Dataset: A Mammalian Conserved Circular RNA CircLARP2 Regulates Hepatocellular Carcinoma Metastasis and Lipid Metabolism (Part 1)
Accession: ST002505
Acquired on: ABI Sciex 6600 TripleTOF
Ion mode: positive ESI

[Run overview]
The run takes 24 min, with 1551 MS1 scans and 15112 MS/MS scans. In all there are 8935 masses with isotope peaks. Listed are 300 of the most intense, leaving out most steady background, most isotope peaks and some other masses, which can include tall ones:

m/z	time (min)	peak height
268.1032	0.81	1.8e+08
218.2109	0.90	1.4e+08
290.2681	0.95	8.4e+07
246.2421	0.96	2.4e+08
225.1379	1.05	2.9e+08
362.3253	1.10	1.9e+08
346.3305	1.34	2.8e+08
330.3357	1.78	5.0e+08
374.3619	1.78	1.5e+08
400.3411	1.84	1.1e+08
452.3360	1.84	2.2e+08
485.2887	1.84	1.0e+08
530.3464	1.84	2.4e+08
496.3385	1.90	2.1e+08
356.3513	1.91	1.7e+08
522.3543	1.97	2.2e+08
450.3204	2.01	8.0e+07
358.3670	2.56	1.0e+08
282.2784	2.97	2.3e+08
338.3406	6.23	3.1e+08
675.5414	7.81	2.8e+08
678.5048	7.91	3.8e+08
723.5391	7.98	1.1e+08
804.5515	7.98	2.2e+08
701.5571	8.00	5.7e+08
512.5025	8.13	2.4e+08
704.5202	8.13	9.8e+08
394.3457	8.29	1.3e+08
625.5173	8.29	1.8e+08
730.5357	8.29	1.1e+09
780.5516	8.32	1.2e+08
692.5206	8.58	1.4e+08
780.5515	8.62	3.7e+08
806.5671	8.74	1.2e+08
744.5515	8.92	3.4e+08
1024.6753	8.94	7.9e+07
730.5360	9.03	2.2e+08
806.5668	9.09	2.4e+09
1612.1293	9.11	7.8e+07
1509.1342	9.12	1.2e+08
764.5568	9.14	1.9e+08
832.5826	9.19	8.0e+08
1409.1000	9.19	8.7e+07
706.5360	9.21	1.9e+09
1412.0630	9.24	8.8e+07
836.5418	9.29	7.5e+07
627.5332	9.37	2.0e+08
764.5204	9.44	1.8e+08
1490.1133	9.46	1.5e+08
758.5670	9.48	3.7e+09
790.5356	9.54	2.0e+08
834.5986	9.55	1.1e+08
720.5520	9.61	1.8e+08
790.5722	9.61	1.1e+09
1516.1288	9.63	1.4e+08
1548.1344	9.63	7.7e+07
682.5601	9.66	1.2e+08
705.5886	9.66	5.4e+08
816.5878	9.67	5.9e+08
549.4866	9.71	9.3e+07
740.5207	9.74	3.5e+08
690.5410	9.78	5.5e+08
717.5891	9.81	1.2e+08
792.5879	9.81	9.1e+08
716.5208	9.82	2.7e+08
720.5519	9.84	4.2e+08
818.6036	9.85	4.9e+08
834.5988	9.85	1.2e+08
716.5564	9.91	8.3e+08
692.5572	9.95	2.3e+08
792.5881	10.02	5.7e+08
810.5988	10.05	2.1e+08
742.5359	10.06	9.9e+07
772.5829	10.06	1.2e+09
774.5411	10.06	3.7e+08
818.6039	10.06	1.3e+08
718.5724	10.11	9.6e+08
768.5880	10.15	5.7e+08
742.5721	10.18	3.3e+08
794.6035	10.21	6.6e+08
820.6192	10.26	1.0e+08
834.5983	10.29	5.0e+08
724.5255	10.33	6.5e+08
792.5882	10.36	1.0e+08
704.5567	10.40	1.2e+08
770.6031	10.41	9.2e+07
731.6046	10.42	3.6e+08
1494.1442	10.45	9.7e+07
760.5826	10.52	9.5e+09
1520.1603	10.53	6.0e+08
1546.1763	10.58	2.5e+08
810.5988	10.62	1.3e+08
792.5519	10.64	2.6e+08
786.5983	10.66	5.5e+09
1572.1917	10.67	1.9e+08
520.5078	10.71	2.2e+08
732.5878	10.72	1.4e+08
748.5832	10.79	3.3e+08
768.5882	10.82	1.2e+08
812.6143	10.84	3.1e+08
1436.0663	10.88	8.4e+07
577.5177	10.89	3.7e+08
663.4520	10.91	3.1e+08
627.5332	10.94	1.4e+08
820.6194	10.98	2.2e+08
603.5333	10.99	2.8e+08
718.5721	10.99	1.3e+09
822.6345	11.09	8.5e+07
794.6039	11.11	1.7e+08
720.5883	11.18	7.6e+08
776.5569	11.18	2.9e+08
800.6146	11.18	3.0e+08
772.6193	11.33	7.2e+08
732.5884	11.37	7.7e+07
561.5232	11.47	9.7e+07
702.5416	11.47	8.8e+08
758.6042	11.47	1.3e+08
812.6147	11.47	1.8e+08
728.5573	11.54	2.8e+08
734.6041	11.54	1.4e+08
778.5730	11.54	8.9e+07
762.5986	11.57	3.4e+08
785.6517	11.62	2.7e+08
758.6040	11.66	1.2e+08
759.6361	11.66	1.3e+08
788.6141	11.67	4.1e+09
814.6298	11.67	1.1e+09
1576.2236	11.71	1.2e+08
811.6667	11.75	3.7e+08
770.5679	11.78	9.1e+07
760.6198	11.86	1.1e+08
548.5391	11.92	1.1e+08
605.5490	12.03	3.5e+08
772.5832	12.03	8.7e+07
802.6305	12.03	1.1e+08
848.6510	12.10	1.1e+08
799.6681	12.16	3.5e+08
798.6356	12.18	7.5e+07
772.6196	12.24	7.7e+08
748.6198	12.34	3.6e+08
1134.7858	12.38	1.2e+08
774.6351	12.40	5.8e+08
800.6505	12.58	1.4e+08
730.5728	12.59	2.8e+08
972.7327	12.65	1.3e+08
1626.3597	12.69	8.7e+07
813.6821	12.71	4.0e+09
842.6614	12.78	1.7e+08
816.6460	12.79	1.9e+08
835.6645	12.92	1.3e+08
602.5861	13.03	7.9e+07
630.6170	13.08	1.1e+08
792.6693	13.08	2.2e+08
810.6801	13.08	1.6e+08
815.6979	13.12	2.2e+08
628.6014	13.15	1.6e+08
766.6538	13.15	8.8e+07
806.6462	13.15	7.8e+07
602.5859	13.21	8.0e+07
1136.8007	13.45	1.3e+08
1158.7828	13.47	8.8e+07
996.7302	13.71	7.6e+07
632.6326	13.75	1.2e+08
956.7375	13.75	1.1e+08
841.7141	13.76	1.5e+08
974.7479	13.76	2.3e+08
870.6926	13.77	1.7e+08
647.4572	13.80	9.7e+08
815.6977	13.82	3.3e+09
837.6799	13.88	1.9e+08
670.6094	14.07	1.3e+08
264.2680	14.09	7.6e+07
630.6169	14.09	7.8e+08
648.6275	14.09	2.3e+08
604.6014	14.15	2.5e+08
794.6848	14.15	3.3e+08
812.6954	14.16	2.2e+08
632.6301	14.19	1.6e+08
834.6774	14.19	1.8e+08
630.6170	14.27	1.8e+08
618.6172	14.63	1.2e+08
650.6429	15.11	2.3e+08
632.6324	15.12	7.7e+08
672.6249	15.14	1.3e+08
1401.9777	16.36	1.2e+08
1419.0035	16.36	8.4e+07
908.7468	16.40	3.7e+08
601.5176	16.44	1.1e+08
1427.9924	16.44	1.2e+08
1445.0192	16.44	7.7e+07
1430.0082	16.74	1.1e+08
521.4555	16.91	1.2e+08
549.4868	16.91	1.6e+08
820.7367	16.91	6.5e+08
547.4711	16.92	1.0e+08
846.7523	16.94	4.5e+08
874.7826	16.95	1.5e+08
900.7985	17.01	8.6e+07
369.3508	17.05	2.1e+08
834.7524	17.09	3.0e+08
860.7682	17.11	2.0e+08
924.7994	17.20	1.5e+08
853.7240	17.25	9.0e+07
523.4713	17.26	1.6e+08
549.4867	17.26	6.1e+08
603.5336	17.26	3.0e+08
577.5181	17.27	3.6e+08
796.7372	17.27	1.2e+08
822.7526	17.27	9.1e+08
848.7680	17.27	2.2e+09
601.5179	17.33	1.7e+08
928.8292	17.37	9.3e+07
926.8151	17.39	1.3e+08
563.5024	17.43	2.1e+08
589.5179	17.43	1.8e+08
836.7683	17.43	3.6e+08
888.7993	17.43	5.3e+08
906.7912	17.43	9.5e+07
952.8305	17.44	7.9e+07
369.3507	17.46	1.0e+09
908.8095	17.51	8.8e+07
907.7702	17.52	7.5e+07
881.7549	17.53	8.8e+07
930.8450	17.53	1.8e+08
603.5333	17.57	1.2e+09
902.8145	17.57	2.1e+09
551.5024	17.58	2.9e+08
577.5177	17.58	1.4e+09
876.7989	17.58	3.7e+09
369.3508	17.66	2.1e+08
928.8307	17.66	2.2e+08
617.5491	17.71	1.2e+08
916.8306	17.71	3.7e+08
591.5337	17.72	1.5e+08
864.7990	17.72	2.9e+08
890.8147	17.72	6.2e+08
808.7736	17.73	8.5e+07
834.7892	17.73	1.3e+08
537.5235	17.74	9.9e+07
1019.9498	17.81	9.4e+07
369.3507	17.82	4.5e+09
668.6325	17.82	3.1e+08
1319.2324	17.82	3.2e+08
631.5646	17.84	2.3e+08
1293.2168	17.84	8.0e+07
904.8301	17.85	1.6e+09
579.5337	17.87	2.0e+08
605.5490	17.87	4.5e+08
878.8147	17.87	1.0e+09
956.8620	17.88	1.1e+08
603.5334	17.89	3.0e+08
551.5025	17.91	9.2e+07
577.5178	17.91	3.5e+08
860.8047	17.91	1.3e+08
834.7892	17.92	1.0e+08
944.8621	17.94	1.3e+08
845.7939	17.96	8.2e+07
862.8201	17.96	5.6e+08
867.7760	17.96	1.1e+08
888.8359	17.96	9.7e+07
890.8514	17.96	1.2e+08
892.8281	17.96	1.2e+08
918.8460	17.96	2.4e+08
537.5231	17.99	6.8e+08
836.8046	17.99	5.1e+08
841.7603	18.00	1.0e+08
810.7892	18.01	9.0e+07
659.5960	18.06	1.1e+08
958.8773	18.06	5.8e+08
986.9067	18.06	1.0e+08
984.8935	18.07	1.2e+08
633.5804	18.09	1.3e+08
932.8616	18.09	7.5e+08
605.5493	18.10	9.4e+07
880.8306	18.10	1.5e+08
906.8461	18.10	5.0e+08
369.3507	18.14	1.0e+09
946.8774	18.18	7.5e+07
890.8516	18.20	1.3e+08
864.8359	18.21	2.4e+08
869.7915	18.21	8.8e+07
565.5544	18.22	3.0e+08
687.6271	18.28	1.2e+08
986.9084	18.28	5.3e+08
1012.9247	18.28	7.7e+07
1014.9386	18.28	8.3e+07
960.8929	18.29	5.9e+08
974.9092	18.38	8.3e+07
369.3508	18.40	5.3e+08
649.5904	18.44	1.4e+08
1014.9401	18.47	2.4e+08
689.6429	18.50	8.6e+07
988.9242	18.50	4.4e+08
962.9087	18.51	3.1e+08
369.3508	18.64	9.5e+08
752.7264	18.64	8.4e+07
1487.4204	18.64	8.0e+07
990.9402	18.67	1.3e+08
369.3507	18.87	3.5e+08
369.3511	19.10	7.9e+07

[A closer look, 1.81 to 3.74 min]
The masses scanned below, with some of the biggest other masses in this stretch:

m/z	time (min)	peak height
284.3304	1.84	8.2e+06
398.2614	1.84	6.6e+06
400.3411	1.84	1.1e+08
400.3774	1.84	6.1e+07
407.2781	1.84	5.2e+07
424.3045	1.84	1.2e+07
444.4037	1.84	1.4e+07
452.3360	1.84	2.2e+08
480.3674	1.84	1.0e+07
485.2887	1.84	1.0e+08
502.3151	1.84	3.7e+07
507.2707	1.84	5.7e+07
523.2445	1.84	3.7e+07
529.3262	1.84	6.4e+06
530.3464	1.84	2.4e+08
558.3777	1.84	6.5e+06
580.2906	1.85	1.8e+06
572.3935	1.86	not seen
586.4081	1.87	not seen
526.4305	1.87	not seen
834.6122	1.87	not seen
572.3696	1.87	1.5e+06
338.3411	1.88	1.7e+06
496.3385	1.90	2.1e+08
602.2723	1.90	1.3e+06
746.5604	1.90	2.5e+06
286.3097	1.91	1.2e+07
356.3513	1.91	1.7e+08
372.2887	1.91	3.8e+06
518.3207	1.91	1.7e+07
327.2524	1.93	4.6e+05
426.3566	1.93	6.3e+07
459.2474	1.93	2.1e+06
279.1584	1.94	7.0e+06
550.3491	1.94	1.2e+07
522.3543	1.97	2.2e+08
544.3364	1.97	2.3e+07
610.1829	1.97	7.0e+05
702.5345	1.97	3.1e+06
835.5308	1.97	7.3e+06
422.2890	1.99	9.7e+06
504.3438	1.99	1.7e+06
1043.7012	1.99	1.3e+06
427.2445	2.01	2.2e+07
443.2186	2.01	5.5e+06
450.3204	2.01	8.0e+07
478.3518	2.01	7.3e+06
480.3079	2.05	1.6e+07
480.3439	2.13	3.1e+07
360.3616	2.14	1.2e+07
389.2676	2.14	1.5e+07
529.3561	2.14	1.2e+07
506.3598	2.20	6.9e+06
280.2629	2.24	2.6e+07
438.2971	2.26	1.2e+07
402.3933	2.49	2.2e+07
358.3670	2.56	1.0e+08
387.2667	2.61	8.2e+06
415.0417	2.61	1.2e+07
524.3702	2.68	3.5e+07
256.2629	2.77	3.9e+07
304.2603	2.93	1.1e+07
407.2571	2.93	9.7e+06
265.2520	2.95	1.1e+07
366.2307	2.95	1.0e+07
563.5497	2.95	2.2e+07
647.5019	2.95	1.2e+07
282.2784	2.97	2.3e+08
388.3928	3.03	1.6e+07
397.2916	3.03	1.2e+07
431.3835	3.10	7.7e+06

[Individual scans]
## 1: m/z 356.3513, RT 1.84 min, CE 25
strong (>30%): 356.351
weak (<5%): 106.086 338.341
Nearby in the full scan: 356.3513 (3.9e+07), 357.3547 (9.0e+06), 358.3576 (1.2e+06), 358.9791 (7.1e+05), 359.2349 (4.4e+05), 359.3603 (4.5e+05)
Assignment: The ion is C22H46NO2+. Estimated probability 1.00.
Fragment ions:
356.351 C22H46NO2+ (precursor)
338.341 C22H44NO+ loss of H2O
106.086 C4H12NO2+

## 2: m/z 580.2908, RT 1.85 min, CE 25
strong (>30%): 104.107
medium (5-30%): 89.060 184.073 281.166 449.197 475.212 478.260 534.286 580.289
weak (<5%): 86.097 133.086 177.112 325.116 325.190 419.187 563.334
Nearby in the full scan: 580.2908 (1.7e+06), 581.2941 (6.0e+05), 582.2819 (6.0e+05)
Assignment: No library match. Formula: undetermined. Low-mass fragments fit 104.107 C5H14NO+, 89.060 C4H9O2+. Often a marker: 104.107 (choline); isomers are possible.

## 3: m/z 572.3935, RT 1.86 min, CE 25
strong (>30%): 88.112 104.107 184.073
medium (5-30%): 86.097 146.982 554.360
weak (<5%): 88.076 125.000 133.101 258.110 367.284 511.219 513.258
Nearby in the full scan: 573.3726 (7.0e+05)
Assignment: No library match. Candidate ion formulas, none certain: C34H54NO6+ 0.84. Low-mass fragments fit 104.107 C5H14NO+, 88.112 C5H14N+, 86.097 C5H12N+. Often a marker: 104.107 (choline); isomers are possible.

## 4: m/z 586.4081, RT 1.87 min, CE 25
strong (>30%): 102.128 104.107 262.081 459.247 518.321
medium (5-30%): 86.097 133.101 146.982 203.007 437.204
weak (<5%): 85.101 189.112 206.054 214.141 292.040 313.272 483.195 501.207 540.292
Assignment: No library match. Formula: undetermined. Low-mass fragments fit 133.101 C10H13+, 104.107 C5H14NO+, 102.128 C6H16N+, 86.097 C5H12N+. Often a marker: 104.107 (choline); isomers are possible.

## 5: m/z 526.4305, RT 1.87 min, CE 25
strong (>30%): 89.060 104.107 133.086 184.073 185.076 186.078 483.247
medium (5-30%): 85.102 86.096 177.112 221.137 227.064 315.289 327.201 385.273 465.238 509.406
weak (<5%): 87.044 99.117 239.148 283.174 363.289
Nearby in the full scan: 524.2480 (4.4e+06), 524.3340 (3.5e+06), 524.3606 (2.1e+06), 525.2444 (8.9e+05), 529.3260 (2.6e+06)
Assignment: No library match. Formula: undetermined. Neutral losses: NH3 to 509.406. Low-mass fragments fit 133.086 C6H13O3+, 104.107 C5H14NO+, 89.060 C4H9O2+, 86.096 C5H12N+, 85.102 C6H13+. Often a marker: 133.086 (polyethylene glycol unit), 104.107 (choline), 89.060 (polyethylene glycol unit); isomers are possible.

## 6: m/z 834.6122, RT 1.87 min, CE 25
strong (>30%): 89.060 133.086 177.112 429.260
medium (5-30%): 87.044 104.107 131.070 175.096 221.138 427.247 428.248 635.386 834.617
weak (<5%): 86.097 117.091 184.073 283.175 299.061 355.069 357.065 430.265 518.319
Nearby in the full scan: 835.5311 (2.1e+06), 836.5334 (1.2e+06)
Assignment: [M+NH4]+ of C41H84O15; a weak lead is CCCCCCCCCCCCCOCCOCCOCCOCCOCCOCCOCCOCCOCCOCCOCCOCCOCCOCCO or something close to it. Estimated probability 0.62.
Fragment ions:
834.617 C41H88NO15+ (precursor)
635.386 C28H59O15+
428.248 C18H38NO10+
221.138 C10H21O5+
177.112 C8H17O4+
175.096 C8H15O4+
133.086 C6H13O3+
131.070 C6H11O3+
89.060 C4H9O2+
87.044 C4H7O2+

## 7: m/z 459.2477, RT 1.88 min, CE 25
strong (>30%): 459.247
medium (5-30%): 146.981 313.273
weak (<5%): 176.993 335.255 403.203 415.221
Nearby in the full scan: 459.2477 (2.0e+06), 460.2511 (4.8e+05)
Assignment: [M+Na]+ of C21H41O7P; a weak lead is C=COP(=O)(O)OCC(O)COC(=O)CCCCCCCCCCCCCCC or something close to it. Estimated probability 0.51. Likely class: Glycerophospholipids.
Structure candidates for C21H41O7P [M+Na]+, most likely first:
C=COP(=O)(O)OCC(O)COC(=O)CCCCCCCCCCCCCCC, p=25%
CCCCCCCCCCCCCCCC(=O)OCC(O)COP1(=O)OCCO1 (in silico), p=10%
none of these, p=65%
Fragment ions:
459.247 C21H41NaO7P+ (precursor)
313.273 C19H37O3+
176.993 C3H7NaO5P+
146.981 C2H5NaO4P+

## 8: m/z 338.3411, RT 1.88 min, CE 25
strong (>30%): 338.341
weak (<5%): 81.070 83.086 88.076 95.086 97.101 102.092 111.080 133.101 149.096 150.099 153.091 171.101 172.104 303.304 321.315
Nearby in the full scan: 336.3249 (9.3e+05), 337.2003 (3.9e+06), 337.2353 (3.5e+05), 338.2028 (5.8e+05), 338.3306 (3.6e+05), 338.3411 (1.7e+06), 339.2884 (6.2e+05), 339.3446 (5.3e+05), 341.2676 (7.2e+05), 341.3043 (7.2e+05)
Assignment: Best ion formula, uncertain: C22H44NO+. Estimated probability 0.74.
Fragment ions:
338.341 C22H44NO+ (precursor)
321.315 C22H41O+ loss of NH3
303.304 C22H39+ loss of H2O + NH3
133.101 C10H13+
111.080 C7H11O+
102.092 C5H12NO+
97.101 C7H13+
95.086 C7H11+
88.076 C4H10NO+
83.086 C6H11+
81.070 C6H9+

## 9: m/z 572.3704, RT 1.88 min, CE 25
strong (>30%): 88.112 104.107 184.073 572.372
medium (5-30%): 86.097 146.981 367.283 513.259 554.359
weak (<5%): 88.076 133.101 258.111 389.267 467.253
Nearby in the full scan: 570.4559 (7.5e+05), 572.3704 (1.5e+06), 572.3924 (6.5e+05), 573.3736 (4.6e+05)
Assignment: C30H55NO7P+; most likely C30H54NO7P as [M+H]+. No structure assigned. Estimated probability 0.82.
Fragment ions:
572.372 C30H55NO7P+ (precursor)
554.359 C30H53NO6P+ loss of H2O
184.073 C5H15NO4P+
104.107 C5H14NO+
88.112 C5H14N+
86.097 C5H12N+

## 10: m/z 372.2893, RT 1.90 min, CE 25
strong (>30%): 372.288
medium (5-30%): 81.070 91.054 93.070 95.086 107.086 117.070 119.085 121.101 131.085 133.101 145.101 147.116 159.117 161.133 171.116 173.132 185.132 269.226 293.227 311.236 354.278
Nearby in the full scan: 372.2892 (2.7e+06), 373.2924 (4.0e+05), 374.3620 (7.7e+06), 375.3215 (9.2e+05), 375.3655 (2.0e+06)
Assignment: A weak lead: NAE 22:6, C24H37NO2, [M+H]+. Estimated probability 0.51.
Fragment ions:
372.288 C24H38NO2+ (precursor)
354.278 C24H36NO+ loss of H2O
311.236 C22H31O+ loss of C2H7NO
293.227 C22H29+
269.226 C20H29+
185.132 C14H17+
173.132 C13H17+
171.116 C13H15+
161.133 C12H17+
159.117 C12H15+
147.116 C11H15+
145.101 C11H13+
133.101 C10H13+
131.085 C10H11+
121.101 C9H13+
119.085 C9H11+
117.070 C9H9+
107.086 C8H11+
95.086 C7H11+
93.070 C7H9+
91.054 C7H7+
81.070 C6H9+

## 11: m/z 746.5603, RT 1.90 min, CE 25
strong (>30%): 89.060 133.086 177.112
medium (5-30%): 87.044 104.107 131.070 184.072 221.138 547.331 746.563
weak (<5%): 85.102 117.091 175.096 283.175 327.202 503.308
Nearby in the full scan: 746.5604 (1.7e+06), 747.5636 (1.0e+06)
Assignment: Best ion formula, uncertain: C37H80NO13+. Estimated probability 0.66. Likely class: Organooxygen compounds.
Structure candidates for C37H76O13 [M+NH4]+, most likely first:
CCCCCCCCCCCCCOCCOCCOCCOCCOCCOCCOCCOCCOCCOCCOCCOCCO, p=16%
CCCCCCCCCCCC(C)OCCOCCOCCOCCOCCOCCOCCOCCOCCOCCOCCOCCO (in silico), p=6%
none of these, p=78%
Fragment ions:
746.563 C37H80NO13+ (precursor)
221.138 C10H21O5+
177.112 C8H17O4+
133.086 C6H13O3+
131.070 C6H11O3+
89.060 C4H9O2+
87.044 C4H7O2+

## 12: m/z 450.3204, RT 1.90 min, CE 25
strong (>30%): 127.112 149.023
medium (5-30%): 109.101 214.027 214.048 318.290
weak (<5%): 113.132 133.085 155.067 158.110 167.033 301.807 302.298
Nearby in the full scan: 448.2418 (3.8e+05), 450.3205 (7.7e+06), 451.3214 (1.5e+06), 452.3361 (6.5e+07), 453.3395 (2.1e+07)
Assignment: Best ion formula, uncertain: C26H44NO5+. Estimated probability 0.82.
Fragment ions:
149.023 C8H5O3+
127.112 C8H15O+
113.132 C8H17+
109.101 C8H13+

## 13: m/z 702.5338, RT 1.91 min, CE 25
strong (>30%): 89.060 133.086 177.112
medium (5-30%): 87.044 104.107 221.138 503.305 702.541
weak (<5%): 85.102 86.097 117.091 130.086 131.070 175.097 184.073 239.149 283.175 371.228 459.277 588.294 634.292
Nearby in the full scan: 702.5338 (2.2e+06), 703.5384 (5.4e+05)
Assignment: Best ion formula, uncertain: C35H76NO12+. Estimated probability 0.58.
Structure candidates for C35H72O12 [M+NH4]+, most likely first:
CCCCCCCCCCCCCOCCOCCOCCOCCOCCOCCOCCOCCOCCOCCOCCO, p=41%
none of these, p=59%
Fragment ions:
702.541 C35H76NO12+ (precursor)
503.305 C22H47O12+
221.138 C10H21O5+
177.112 C8H17O4+
133.086 C6H13O3+
131.070 C6H11O3+
89.060 C4H9O2+
87.044 C4H7O2+

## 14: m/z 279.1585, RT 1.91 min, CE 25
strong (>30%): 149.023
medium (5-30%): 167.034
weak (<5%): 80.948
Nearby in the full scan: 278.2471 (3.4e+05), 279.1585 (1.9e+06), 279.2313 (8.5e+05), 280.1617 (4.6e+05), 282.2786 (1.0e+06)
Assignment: [M+H]+ of C16H22O4; a weak lead is MEHP, CCCCC(CC)COC(=O)c1ccccc1C(=O)O or something close to it. Estimated probability 0.66.
Structure candidates for C16H22O4 [M+H]+, most likely first:
MEHP, CCCCC(CC)COC(=O)c1ccccc1C(=O)O, p=46%
Octyl hydrogen phthalate, CCCCCCCCOC(=O)c1ccccc1C(=O)O, p=4%
none of these, p=50%
Fragment ions:
167.034 C8H7O4+
149.023 C8H5O3+

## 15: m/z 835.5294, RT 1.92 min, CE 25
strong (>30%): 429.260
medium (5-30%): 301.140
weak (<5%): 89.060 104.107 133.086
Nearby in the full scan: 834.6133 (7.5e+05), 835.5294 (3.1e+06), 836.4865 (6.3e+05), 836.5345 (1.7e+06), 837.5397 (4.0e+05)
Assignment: Best ion formula, uncertain: C48H76NaO10+. Estimated probability 0.81.
Fragment ions:
429.260 C24H38NaO5+
301.140 C16H22NaO4+

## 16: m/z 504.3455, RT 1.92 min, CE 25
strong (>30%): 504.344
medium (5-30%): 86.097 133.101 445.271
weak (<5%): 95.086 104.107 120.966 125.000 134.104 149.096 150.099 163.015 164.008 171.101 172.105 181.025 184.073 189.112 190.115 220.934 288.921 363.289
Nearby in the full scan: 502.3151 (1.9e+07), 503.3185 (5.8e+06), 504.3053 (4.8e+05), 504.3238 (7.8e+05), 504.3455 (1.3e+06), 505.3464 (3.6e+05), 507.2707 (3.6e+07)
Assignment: Likely the lipid LPC 18:1 (C26H52NO7P, [M+H-H2O]+). Estimated probability 0.73.
Fragment ions:
504.344 C26H51NO6P+ (precursor)
445.271 C23H42O6P+ loss of C3H9N
363.289 C23H39O3+
184.073 C5H15NO4P+
171.101 C9H15O3+
163.015 C5H8O4P+
149.096 C10H13O+
133.101 C10H13+
125.000 C2H6O4P+
104.107 C5H14NO+
95.086 C7H11+
86.097 C5H12N+

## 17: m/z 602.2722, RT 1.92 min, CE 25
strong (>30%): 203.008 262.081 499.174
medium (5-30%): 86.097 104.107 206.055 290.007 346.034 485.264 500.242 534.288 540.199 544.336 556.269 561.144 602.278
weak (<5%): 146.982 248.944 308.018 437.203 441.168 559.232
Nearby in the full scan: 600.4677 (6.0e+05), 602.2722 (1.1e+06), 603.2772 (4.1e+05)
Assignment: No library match. Formula: undetermined. Low-mass fragments fit 104.107 C5H14NO+, 86.097 C5H12N+. Often a marker: 104.107 (choline); isomers are possible.

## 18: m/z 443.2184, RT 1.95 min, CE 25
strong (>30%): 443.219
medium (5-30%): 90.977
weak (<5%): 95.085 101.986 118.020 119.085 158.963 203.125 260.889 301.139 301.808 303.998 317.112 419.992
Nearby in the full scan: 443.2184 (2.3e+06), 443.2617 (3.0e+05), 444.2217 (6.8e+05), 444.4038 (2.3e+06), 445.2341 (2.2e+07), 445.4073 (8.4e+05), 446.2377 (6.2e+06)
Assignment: Best ion formula, uncertain: C24H36KO5+. Another ion of the same compound would help confirm this.

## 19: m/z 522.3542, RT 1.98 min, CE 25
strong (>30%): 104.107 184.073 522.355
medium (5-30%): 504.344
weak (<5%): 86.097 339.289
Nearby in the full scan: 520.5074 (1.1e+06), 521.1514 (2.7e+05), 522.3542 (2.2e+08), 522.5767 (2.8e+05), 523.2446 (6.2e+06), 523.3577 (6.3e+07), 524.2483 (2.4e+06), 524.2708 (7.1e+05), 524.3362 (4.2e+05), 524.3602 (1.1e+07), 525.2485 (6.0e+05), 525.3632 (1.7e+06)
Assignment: Level 3: LPC 18:1 | C26H52NO7P | [M+H]+.
Fragment ions:
522.355 C26H53NO7P+ (precursor)
504.344 C26H51NO6P+ loss of H2O
184.073 C5H15NO4P+
104.107 C5H14NO+
86.097 C5H12N+

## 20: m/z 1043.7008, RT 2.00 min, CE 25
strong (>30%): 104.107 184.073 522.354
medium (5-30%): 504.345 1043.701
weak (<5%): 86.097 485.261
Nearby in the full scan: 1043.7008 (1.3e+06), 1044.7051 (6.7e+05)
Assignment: Elutes with scan 16, and the two masses fit one molecule, C26H52NO7P, as [M+H-H2O]+ there and [2M+H]+ here. That would make the ion C52H105N2O14P2+.
Fragment ions:
1043.701 C52H105N2O14P2+ (precursor)
504.345 C26H51NO6P+
184.073 C5H15NO4P+
104.107 C5H14NO+

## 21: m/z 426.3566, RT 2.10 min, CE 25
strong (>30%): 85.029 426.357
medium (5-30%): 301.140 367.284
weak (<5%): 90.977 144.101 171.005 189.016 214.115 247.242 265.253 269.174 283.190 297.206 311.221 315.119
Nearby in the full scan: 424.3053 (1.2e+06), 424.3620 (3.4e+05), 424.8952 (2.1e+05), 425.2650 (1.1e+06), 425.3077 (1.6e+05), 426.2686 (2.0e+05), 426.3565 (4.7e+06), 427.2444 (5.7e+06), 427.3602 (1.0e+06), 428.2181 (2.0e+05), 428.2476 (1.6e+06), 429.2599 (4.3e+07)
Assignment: Fragments are those of a acylcarnitine. Mass fits CAR 18:1, C25H47NO4, as [M+H]+.
Fragment ions:
426.357 C25H48NO4+ (precursor)
367.284 C22H39O4+ loss of C3H9N
265.253 C18H33O+
85.029 C4H5O2+

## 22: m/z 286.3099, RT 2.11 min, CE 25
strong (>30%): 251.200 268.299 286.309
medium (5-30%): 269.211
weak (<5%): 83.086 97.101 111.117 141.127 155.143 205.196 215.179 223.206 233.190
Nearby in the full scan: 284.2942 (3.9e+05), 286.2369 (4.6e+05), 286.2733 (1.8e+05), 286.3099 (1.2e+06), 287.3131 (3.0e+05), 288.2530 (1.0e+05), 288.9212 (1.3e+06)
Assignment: C18H40NO+; most likely C18H39NO as [M+H]+. No structure assigned. Estimated probability 0.97.
Fragment ions:
286.309 C18H40NO+ (precursor)
268.299 C18H38N+ loss of H2O
155.143 C10H19O+
141.127 C9H17O+
97.101 C7H13+

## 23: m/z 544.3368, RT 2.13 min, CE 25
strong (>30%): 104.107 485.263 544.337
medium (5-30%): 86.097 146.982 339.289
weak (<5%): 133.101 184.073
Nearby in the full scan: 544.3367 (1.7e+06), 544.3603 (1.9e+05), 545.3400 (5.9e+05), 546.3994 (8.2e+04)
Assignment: Elutes with scan 19, and the two masses fit one molecule, C26H52NO7P, as [M+H]+ there and [M+Na]+ here. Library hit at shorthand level: LPC 18:1 | C26H52NO7P | [M+Na]+.
Fragment ions:
544.337 C26H52NNaO7P+ (precursor)
485.263 C23H43NaO7P+ loss of C3H9N
339.289 C21H39O3+
146.982 C2H5NaO4P+
104.107 C5H14NO+
86.097 C5H12N+

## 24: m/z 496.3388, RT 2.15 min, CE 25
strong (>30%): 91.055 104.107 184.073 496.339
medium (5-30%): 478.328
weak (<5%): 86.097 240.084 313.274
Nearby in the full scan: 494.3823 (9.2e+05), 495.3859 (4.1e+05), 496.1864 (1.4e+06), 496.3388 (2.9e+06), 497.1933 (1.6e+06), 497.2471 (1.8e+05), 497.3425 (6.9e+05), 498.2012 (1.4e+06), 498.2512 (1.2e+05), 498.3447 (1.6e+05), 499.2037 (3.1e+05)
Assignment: Fragments are those of a lysophosphatidylcholine. Mass fits LPC 16:0, C24H50NO7P, as [M+H]+.
Fragment ions:
496.339 C24H51NO7P+ (precursor)
478.328 C24H49NO6P+ loss of H2O
184.073 C5H15NO4P+
104.107 C5H14NO+
91.055 C7H7+
86.097 C5H12N+

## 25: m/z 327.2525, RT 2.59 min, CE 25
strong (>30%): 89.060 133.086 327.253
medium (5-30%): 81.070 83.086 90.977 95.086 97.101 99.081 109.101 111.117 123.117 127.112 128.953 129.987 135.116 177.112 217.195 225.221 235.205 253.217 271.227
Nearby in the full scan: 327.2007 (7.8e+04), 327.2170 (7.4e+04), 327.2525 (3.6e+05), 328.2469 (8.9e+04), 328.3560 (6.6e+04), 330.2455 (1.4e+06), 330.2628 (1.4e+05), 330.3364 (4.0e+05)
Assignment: A weak lead: MG 16:2, C19H34O4, [M+H]+. Estimated probability 0.54.
Fragment ions:
327.253 C19H35O4+ (precursor)
271.227 C16H31O3+ loss of C3H4O
253.217 C16H29O2+ loss of C3H6O2
235.205 C16H27O+ loss of C3H8O3
225.221 C15H29O+
217.195 C16H25+
135.116 C10H15+
127.112 C8H15O+
123.117 C9H15+
111.117 C8H15+
109.101 C8H13+
99.081 C6H11O+
97.101 C7H13+
95.086 C7H11+
83.086 C6H11+
81.070 C6H9+

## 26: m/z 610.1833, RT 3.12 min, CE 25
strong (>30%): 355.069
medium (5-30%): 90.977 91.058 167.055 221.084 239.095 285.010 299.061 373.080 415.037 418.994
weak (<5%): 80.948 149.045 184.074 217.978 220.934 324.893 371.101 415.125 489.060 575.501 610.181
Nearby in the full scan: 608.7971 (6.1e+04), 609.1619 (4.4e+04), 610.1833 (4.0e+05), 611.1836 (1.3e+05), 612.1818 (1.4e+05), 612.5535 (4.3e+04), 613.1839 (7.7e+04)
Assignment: Likely siloxane background ion. Estimated probability 0.95.

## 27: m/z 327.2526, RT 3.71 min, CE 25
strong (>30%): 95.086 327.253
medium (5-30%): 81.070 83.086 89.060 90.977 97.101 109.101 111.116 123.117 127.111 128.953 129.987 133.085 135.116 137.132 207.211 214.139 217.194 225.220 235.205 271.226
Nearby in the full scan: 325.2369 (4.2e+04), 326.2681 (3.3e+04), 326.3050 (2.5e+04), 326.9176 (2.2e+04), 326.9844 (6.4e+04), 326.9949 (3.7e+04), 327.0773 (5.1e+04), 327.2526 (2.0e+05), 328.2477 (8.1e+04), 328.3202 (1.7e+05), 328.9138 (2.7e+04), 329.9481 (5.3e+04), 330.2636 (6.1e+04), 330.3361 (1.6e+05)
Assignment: The ion is C19H35O4+. Estimated probability 0.98.
Fragment ions:
327.253 C19H35O4+ (precursor)
207.211 C15H27+
137.132 C10H17+
135.116 C10H15+
127.111 C8H15O+
123.117 C9H15+
111.116 C8H15+
109.101 C8H13+
97.101 C7H13+
95.086 C7H11+
83.086 C6H11+
81.070 C6H9+

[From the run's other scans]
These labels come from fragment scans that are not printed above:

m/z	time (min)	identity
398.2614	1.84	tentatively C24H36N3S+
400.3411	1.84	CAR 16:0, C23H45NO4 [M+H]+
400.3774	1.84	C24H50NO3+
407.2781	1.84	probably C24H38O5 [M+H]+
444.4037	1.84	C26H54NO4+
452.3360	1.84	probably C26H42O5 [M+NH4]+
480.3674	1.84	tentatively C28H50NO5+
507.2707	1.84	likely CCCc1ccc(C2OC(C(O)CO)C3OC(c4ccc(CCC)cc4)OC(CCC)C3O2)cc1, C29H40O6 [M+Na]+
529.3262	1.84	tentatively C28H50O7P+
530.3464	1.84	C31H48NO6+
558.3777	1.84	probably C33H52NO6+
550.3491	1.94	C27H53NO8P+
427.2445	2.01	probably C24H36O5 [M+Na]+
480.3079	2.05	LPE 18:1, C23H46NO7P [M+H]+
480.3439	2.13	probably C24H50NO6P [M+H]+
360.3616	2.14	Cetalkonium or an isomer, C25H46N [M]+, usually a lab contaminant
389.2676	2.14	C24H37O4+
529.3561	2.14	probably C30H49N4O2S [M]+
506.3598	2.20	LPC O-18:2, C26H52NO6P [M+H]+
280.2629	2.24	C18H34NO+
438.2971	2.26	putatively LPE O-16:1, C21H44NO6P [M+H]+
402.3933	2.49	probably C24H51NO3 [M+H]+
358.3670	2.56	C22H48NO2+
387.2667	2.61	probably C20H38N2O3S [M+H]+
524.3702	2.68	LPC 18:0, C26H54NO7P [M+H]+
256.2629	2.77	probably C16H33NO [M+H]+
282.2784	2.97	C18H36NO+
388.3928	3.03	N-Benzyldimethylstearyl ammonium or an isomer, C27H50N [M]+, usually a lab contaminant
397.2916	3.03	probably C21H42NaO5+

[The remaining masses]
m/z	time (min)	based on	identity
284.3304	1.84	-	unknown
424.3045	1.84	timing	probably [M+NH4]+ of the molecule that gives 407.2781 (C24H38O5)
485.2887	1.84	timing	probably [M+H]+ of the molecule that gives 507.2707 (C29H40O6)
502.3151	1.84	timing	probably [M+NH4]+ of the molecule that gives 507.2707 (C29H40O6)
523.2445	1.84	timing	probably [M+K]+ of the molecule that gives 507.2707 (C29H40O6)
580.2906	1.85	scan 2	unknown
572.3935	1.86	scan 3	unknown
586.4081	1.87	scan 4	unknown
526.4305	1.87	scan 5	unknown
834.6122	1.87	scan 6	tentatively CCCCCCCCCCCCCOCCOCCOCCOCCOCCOCCOCCOCCOCCOCCOCCOCCOCCOCCO or an isomer, C41H84O15 [M+NH4]+, usually a lab contaminant (not in the survey scan, so doubtful)
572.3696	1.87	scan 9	probably C30H54NO7P [M+H]+
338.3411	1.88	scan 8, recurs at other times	tentatively C22H44NO+ (perhaps background, or a peak's tail)
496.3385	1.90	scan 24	LPC 16:0, C24H50NO7P [M+H]+
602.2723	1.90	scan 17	unknown
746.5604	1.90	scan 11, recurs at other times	tentatively C37H80NO13+ (perhaps background, or a peak's tail)
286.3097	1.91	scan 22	probably C18H39NO [M+H]+
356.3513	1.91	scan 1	C22H46NO2+
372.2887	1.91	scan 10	tentatively NAE 22:6, C24H37NO2 [M+H]+
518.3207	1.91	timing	probably [M+Na]+ of the molecule that gives 496.3385 (LPC 16:0)
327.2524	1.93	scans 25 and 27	tentatively MG 16:2, C19H34O4 [M+H]+
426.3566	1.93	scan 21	CAR 18:1, C25H47NO4 [M+H]+
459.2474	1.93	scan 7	tentatively C=COP(=O)(O)OCC(O)COC(=O)CCCCCCCCCCCCCCC or an isomer, C21H41O7P [M+Na]+
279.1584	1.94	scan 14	tentatively MEHP or an isomer, C16H22O4 [M+H]+, usually a lab contaminant
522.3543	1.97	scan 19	LPC 18:1, C26H52NO7P [M+H]+
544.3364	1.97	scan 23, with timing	probably [M+Na]+ of the molecule that gives 522.3543 (LPC 18:1)
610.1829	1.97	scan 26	probably a siloxane background ion
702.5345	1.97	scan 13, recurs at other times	tentatively C35H76NO12+ (perhaps background, or a peak's tail)
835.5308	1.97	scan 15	tentatively C48H76NaO10+
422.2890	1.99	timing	probably [M+NH4]+ of the molecule that gives 427.2445 (C24H36O5)
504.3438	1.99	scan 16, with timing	likely LPC 18:1, C26H52NO7P [M+H-H2O]+, though it may just be an in-source fragment of the molecule that gives 522.3543 (LPC 18:1)
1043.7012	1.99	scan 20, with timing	probably [2M+H]+ of the molecule that gives 522.3543 (LPC 18:1)
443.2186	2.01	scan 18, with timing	probably [M+K]+ of the molecule that gives 427.2445 (C24H36O5)
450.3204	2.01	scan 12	tentatively C26H44NO5+
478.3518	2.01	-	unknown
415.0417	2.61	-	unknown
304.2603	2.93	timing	probably [M+Na]+ of the molecule that gives 282.2784 (C18H35NO)
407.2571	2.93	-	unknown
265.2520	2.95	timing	probably [M+H-NH3]+ of the molecule that gives 282.2784 (C18H35NO)
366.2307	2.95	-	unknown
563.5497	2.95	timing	probably [2M+H]+ of the molecule that gives 282.2784 (C18H35NO)
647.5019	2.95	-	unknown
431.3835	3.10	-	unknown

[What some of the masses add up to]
- At 1.84 min, 4 masses probably come from one molecule, likely CCCc1ccc(C2OC(C(O)CO)C3OC(c4ccc(CCC)cc4)OC(CCC)C3O2)cc1 (C29H40O6): 507.2707 [M+Na]+, 485.2887 [M+H]+, 502.3151 [M+NH4]+ and 523.2445 [M+K]+.
- At 1.84 min, 2 masses probably come from one molecule, C24H38O5: 407.2781 [M+H]+ and 424.3045 [M+NH4]+.
- At 1.90 min, 2 masses probably come from one molecule, LPC 16:0 (C24H50NO7P): 496.3385 [M+H]+ and 518.3207 [M+Na]+.
- At 1.97 min, 3 masses probably come from one molecule, LPC 18:1 (C26H52NO7P): 522.3543 [M+H]+, 544.3364 [M+Na]+ and 1043.7012 [2M+H]+.
- At 2.01 min, 3 masses probably come from one molecule, C24H36O5: 427.2445 [M+Na]+, 422.2890 [M+NH4]+ and 443.2186 [M+K]+.
- At 2.97 min, 4 masses probably come from one molecule, C18H35NO: 282.2784 [M+H]+, 304.2603 [M+Na]+, 563.5497 [2M+H]+ and 265.2520 [M+H-NH3]+.